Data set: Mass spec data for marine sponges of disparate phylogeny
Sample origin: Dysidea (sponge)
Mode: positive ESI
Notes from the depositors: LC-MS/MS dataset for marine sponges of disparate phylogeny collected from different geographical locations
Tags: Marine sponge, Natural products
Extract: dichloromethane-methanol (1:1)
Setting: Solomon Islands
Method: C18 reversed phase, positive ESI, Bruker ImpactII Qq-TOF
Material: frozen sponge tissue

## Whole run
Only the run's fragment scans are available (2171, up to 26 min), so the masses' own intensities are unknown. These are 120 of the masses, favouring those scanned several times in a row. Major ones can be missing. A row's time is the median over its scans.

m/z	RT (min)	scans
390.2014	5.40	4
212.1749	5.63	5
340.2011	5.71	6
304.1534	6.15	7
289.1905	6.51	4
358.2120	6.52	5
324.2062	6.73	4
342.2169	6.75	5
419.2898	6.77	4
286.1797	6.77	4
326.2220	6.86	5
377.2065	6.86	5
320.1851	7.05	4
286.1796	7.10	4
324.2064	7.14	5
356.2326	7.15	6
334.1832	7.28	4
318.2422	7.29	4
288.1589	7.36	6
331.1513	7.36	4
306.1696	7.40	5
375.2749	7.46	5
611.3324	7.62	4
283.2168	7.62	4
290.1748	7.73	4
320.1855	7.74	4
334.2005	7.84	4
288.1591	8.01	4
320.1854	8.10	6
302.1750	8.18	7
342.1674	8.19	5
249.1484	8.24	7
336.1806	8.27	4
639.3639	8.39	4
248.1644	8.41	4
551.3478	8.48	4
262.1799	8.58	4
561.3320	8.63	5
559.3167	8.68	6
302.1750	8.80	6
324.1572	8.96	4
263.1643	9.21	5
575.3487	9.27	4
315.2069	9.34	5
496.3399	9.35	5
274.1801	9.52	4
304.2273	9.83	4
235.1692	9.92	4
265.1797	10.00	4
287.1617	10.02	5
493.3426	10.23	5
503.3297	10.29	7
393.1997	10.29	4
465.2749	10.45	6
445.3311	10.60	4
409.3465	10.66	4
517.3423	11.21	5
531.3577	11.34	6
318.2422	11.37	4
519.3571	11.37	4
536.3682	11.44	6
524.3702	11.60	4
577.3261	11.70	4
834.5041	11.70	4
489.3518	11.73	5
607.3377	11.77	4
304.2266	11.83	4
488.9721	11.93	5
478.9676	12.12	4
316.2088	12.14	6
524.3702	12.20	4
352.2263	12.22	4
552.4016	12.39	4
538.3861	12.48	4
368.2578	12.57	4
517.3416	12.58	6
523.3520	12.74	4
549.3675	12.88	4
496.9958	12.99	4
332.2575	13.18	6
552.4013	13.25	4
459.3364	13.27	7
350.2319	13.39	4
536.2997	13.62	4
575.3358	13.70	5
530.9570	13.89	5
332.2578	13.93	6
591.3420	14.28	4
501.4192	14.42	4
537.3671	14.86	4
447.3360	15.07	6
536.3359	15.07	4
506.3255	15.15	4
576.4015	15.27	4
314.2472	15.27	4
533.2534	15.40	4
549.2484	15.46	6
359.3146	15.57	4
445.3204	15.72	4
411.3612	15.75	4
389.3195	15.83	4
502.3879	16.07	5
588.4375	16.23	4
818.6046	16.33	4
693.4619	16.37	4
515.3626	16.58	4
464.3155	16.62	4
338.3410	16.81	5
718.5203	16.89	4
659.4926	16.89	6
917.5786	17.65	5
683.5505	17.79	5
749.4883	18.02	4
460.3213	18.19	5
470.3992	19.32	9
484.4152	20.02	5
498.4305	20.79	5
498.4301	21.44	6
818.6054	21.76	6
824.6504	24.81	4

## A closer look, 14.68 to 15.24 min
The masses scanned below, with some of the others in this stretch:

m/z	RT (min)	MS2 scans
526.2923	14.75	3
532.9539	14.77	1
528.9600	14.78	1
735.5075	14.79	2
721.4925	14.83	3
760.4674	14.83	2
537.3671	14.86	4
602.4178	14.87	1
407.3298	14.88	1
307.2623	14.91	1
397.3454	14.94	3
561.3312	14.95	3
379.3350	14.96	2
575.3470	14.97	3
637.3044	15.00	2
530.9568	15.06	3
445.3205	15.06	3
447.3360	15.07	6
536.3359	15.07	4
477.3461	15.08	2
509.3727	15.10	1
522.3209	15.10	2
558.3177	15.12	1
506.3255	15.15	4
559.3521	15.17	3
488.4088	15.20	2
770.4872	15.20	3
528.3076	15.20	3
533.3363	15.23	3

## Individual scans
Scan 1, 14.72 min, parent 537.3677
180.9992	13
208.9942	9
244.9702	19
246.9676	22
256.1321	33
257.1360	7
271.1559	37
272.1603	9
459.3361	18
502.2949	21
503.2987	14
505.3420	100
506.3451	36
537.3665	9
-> C33H49N2O4+; most likely C33H48N2O4 as [M+H]+. No structure assigned.
Peak formulas, by exact mass: 256.1321 = C16H18NO2+; 271.1559 = C17H21NO2+•; 459.3361 = C31H43N2O+ loss of C2H6O3; 505.3420 = C32H45N2O3+ loss of CH4O; 537.3665 = precursor

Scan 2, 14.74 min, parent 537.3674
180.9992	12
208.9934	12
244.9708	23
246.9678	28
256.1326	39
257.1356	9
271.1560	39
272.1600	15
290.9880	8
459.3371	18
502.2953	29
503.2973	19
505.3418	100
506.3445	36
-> C33H49N2O4+; most likely C33H48N2O4 as [M+H]+. No structure assigned.
Peak formulas, by exact mass: 256.1326 = C16H18NO2+; 271.1560 = C17H21NO2+•; 459.3371 = C31H43N2O+ loss of C2H6O3; 505.3418 = C32H45N2O3+ loss of CH4O

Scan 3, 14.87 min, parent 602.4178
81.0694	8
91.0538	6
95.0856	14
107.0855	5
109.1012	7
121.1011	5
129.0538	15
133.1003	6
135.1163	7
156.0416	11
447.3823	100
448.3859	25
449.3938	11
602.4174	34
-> Low-mass fragments fit 109.1012 C8H13+, 107.0855 C8H11+, 95.0856 C7H11+, 91.0538 C7H7+, 81.0694 C6H9+.

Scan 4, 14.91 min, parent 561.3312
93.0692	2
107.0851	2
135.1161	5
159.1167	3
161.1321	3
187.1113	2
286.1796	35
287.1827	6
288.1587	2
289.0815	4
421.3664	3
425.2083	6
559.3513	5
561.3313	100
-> Low-mass fragments fit 161.1321 C12H17+, 159.1167 C12H15+, 107.0851 C8H11+, 93.0692 C7H9+.

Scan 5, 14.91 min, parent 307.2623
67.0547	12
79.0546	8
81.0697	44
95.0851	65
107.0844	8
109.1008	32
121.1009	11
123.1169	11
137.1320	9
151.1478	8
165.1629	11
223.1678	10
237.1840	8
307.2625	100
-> C20H35O2+; most likely C20H34O2 as [M+H]+. No structure assigned.
Peak formulas, by exact mass: 67.0547 = C5H7+; 79.0546 = C6H7+; 81.0697 = C6H9+; 95.0851 = C7H11+; 109.1008 = C8H13+; 123.1169 = C9H15+; 137.1320 = C10H17+; 151.1478 = C11H19+; 165.1629 = C12H21+; 237.1840 = C15H25O2+ loss of C5H10; 307.2625 = precursor

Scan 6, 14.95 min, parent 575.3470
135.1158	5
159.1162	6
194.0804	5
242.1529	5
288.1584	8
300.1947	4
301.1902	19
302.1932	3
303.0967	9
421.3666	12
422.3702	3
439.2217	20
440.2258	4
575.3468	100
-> Low-mass fragments fit 159.1162 C12H15+.

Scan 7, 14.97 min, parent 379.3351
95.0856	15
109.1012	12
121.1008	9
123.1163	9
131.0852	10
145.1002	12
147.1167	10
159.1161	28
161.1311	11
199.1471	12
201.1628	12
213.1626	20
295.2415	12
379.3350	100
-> Composition C28H43+; not identified further. Likely class: Steroids and steroid derivatives.
Peak formulas, by exact mass: 95.0856 = C7H11+; 109.1012 = C8H13+; 123.1163 = C9H15+; 131.0852 = C10H11+; 145.1002 = C11H13+; 147.1167 = C11H15+; 159.1161 = C12H15+; 199.1471 = C15H19+; 201.1628 = C15H21+; 295.2415 = C22H31+ loss of C6H12; 379.3350 = precursor

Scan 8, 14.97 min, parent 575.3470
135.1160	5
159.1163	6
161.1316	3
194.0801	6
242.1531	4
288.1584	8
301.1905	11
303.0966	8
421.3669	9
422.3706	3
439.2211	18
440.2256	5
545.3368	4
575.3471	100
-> Mass differences fit CH2O to 545.3368. Low-mass fragments fit 159.1163 C12H15+.

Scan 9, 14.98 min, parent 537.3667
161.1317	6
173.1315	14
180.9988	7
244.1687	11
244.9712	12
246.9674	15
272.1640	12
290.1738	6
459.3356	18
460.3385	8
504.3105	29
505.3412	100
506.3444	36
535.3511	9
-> C33H49N2O4+; most likely C33H48N2O4 as [M+H]+. No structure assigned.
Peak formulas, by exact mass: 161.1317 = C12H17+; 173.1315 = C13H17+; 244.1687 = C16H22NO+; 272.1640 = C17H22NO2+; 459.3356 = C31H43N2O+ loss of C2H6O3; 505.3412 = C32H45N2O3+ loss of CH4O

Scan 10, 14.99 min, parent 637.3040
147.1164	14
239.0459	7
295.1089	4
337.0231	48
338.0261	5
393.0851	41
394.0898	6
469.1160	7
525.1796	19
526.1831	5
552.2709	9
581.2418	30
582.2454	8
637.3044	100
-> Ion formula probably C33H51O8P2+.
Peak formulas, by exact mass: 147.1164 = C11H15+; 239.0459 = C11H12O4P+; 295.1089 = C15H20O4P+; 337.0231 = C11H15O8P2+; 393.0851 = C15H23O8P2+; 469.1160 = C21H27O8P2+; 525.1796 = C25H35O8P2+; 581.2418 = C29H43O8P2+ loss of C4H8; 637.3044 = precursor
Possible structures for C33H50O8P2 [M+H]+ (probability): 0.47 CC(C)(C)c1ccc(OP2(=O)OCC3(CO2)COP(=O)(Oc2ccc(C(C)(C)C)cc2C(C)(C)C)OC3)c(C(C)(C)C)c1; 0.53 not listed

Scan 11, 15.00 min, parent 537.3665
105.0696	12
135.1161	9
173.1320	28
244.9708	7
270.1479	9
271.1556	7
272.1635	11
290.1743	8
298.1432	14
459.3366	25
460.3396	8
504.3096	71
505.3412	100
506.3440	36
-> C33H49N2O4+; most likely C33H48N2O4 as [M+H]+. No structure assigned. A better scan would help confirm this.
Peak formulas, by exact mass: 105.0696 = C8H9+; 173.1320 = C13H17+; 270.1479 = C17H20NO2+; 272.1635 = C17H22NO2+; 290.1743 = C17H24NO3+; 298.1432 = C18H20NO3+; 459.3366 = C31H43N2O+ loss of C2H6O3; 505.3412 = C32H45N2O3+ loss of CH4O

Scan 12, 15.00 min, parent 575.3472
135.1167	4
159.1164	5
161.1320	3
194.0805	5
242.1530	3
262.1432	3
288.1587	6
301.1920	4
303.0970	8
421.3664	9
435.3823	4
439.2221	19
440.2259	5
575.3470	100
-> Low-mass fragments fit 161.1320 C12H17+, 159.1164 C12H15+.

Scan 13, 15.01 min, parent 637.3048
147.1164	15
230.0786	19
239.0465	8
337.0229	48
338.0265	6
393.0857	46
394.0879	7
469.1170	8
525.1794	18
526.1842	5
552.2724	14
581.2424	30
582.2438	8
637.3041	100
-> Ion formula probably C33H51O8P2+.
Peak formulas, by exact mass: 147.1164 = C11H15+; 239.0465 = C11H12O4P+; 337.0229 = C11H15O8P2+; 393.0857 = C15H23O8P2+; 469.1170 = C21H27O8P2+; 525.1794 = C25H35O8P2+; 581.2424 = C29H43O8P2+ loss of C4H8; 637.3041 = precursor
Possible structures for C33H50O8P2 [M+H]+ (probability): 0.47 CC(C)(C)c1ccc(OP2(=O)OCC3(CO2)COP(=O)(Oc2ccc(C(C)(C)C)cc2C(C)(C)C)OC3)c(C(C)(C)C)c1; 0.53 not listed

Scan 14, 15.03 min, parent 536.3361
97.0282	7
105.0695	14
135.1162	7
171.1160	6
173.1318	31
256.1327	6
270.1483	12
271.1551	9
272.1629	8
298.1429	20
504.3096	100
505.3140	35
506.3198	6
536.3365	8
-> C33H46NO5+; most likely C33H45NO5 as [M+H]+. No structure assigned.
Peak formulas, by exact mass: 97.0282 = C5H5O2+; 105.0695 = C8H9+; 171.1160 = C13H15+; 173.1318 = C13H17+; 256.1327 = C16H18NO2+; 270.1483 = C17H20NO2+; 298.1429 = C18H20NO3+; 504.3096 = C32H42NO4+ loss of CH4O; 536.3365 = precursor

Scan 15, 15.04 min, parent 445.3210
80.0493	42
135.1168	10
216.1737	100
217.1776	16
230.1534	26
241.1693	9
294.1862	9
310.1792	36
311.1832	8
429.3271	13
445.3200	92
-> Ion formula probably C30H41N2O+.
Peak formulas, by exact mass: 80.0493 = C5H6N+; 216.1737 = C15H22N+; 230.1534 = C15H20NO+; 241.1693 = C16H21N2+; 294.1862 = C20H24NO+; 445.3200 = precursor

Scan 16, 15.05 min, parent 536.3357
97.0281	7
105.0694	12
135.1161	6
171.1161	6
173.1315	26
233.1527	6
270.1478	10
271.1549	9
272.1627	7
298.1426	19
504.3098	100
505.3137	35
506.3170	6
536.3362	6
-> C33H46NO5+; most likely C33H45NO5 as [M+H]+. No structure assigned.
Peak formulas, by exact mass: 97.0281 = C5H5O2+; 105.0694 = C8H9+; 171.1161 = C13H15+; 173.1315 = C13H17+; 233.1527 = C15H21O2+; 270.1478 = C17H20NO2+; 271.1549 = C14H23O5+; 298.1426 = C18H20NO3+; 504.3098 = C32H42NO4+ loss of CH4O; 536.3362 = precursor

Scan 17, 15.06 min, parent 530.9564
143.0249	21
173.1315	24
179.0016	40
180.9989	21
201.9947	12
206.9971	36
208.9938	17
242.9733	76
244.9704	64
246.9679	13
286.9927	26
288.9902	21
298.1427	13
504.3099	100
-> Unknown.

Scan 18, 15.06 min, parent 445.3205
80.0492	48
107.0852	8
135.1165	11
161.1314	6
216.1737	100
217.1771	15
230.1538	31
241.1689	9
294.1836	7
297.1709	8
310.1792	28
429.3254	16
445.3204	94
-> Ion formula probably C30H41N2O+.
Peak formulas, by exact mass: 80.0492 = C5H6N+; 107.0852 = C8H11+; 161.1314 = C12H17+; 216.1737 = C15H22N+; 230.1538 = C15H20NO+; 241.1689 = C16H21N2+; 445.3204 = precursor

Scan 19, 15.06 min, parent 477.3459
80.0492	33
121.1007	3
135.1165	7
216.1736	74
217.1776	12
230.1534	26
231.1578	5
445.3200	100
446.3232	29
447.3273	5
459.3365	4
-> Composition C31H45N2O2+; not identified further.
Peak formulas, by exact mass: 80.0492 = C5H6N+; 216.1736 = C15H22N+; 230.1534 = C15H20NO+; 445.3200 = C30H41N2O+ loss of CH4O

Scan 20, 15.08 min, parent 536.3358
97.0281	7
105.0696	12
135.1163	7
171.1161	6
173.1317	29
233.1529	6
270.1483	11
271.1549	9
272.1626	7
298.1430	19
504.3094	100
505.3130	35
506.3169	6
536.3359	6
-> C33H46NO5+; most likely C33H45NO5 as [M+H]+. No structure assigned.
Peak formulas, by exact mass: 97.0281 = C5H5O2+; 105.0696 = C8H9+; 171.1161 = C13H15+; 173.1317 = C13H17+; 233.1529 = C15H21O2+; 270.1483 = C17H20NO2+; 271.1549 = C14H23O5+; 298.1430 = C18H20NO3+; 504.3094 = C32H42NO4+ loss of CH4O; 536.3359 = precursor

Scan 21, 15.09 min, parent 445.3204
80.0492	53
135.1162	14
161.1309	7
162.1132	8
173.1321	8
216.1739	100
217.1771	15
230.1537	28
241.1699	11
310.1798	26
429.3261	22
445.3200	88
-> Ion formula probably C30H41N2O+.
Peak formulas, by exact mass: 80.0492 = C5H6N+; 173.1321 = C13H17+; 216.1739 = C15H22N+; 230.1537 = C15H20NO+; 241.1699 = C16H21N2+; 445.3200 = precursor

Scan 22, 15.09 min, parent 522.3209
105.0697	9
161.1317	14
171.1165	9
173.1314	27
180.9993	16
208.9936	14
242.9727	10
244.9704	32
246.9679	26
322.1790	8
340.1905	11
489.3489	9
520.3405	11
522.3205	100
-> Low-mass fragments fit 171.1165 C13H15+, 105.0697 C8H9+.

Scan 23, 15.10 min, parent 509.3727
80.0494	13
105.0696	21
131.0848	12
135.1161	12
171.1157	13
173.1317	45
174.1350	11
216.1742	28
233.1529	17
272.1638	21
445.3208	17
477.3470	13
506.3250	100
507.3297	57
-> Mass differences fit CH4O to 477.3470. Low-mass fragments fit 173.1317 C13H17+, 131.0848 C10H11+, 105.0696 C8H9+, 80.0494 C5H6N+.

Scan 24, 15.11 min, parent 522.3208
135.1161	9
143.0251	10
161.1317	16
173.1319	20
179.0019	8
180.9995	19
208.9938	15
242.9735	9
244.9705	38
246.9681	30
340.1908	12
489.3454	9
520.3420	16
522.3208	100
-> Low-mass fragments fit 173.1319 C13H17+.

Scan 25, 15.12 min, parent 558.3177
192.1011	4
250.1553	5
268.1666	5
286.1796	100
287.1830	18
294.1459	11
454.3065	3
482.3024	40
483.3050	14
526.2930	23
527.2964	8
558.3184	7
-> Elutes with scan 14, and together they fit one molecule, C33H45NO5, as [M+H]+ there and [M+Na]+ here. So this ion is probably C33H45NNaO5+.
Peak formulas, by exact mass: 268.1666 = C16H23NNaO+; 286.1796 = C18H24NO2+; 294.1459 = C17H21NNaO2+; 482.3024 = C31H41NNaO2+ loss of C2H4O3; 526.2930 = C32H41NNaO4+ loss of CH4O; 558.3184 = precursor

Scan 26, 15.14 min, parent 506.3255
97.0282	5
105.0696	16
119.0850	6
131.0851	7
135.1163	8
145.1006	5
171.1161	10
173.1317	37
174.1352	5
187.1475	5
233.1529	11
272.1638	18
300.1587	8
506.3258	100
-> C32H44NO4+; most likely C32H43NO4 as [M+H]+. No structure assigned.
Peak formulas, by exact mass: 97.0282 = C5H5O2+; 105.0696 = C8H9+; 119.0850 = C9H11+; 131.0851 = C10H11+; 145.1006 = C11H13+; 171.1161 = C13H15+; 173.1317 = C13H17+; 187.1475 = C14H19+; 233.1529 = C15H21O2+; 272.1638 = C17H22NO2+; 300.1587 = C18H22NO3+; 506.3258 = precursor

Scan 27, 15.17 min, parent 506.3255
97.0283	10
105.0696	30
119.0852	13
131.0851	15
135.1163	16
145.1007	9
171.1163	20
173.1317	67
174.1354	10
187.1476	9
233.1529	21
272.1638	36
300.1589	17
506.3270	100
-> C32H44NO4+; most likely C32H43NO4 as [M+H]+. No structure assigned.
Peak formulas, by exact mass: 97.0283 = C5H5O2+; 105.0696 = C8H9+; 119.0852 = C9H11+; 131.0851 = C10H11+; 145.1007 = C11H13+; 171.1163 = C13H15+; 173.1317 = C13H17+; 187.1476 = C14H19+; 233.1529 = C15H21O2+; 272.1638 = C17H22NO2+; 300.1589 = C18H22NO3+; 506.3270 = precursor

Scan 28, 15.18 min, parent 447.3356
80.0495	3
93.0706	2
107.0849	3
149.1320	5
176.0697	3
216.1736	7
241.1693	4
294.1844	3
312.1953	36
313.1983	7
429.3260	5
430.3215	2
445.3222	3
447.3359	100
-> Ion formula probably C30H43N2O+. A better scan would help confirm this.

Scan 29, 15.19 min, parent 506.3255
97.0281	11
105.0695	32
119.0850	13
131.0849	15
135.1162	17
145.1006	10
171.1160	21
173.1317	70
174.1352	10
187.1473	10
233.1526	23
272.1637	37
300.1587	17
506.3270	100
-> C32H44NO4+; most likely C32H43NO4 as [M+H]+. No structure assigned.
Peak formulas, by exact mass: 97.0281 = C5H5O2+; 105.0695 = C8H9+; 119.0850 = C9H11+; 131.0849 = C10H11+; 145.1006 = C11H13+; 171.1160 = C13H15+; 173.1317 = C13H17+; 187.1473 = C14H19+; 233.1526 = C15H21O2+; 272.1637 = C17H22NO2+; 300.1587 = C18H22NO3+; 506.3270 = precursor

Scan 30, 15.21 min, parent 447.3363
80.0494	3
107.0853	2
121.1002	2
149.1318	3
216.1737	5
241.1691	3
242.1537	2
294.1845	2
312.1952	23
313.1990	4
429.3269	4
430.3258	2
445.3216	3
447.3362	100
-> Ion formula probably C30H43N2O+. A better scan would help confirm this.

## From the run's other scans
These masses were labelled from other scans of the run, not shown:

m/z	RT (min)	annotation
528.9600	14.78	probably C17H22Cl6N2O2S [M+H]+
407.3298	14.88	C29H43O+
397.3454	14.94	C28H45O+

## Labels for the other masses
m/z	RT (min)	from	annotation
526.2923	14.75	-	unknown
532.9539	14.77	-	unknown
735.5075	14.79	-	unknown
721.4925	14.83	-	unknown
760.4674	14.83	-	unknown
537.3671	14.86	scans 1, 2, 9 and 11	probably C33H48N2O4 [M+H]+
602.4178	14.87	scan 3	unknown
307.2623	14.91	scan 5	probably C20H34O2 [M+H]+
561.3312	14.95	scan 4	unknown
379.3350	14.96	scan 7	C28H43+
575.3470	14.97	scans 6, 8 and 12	unknown
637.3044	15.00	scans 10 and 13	tentatively C33H51O8P2+
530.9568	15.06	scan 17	unknown
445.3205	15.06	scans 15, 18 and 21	tentatively C30H41N2O+
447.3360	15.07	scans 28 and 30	tentatively C30H43N2O+
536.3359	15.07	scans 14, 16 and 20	probably C33H45NO5 [M+H]+
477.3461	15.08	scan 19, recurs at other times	C31H45N2O2+ (perhaps background, or a peak's tail)
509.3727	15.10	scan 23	unknown
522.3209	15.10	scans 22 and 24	unknown
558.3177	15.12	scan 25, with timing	probably [M+Na]+ of the molecule that gives 536.3359 (C33H45NO5)
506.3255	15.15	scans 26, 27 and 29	probably C32H43NO4 [M+H]+
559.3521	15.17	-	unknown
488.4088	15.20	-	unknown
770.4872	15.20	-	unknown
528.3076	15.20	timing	probably [M+Na]+ of the molecule that gives 506.3255 (C32H43NO4)
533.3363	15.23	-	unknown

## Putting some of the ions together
- At 15.07 min, 2 masses probably come from one molecule, C33H45NO5: 536.3359 [M+H]+ and 558.3177 [M+Na]+.
- At 15.15 min, 2 masses probably come from one molecule, C32H43NO4: 506.3255 [M+H]+ and 528.3076 [M+Na]+.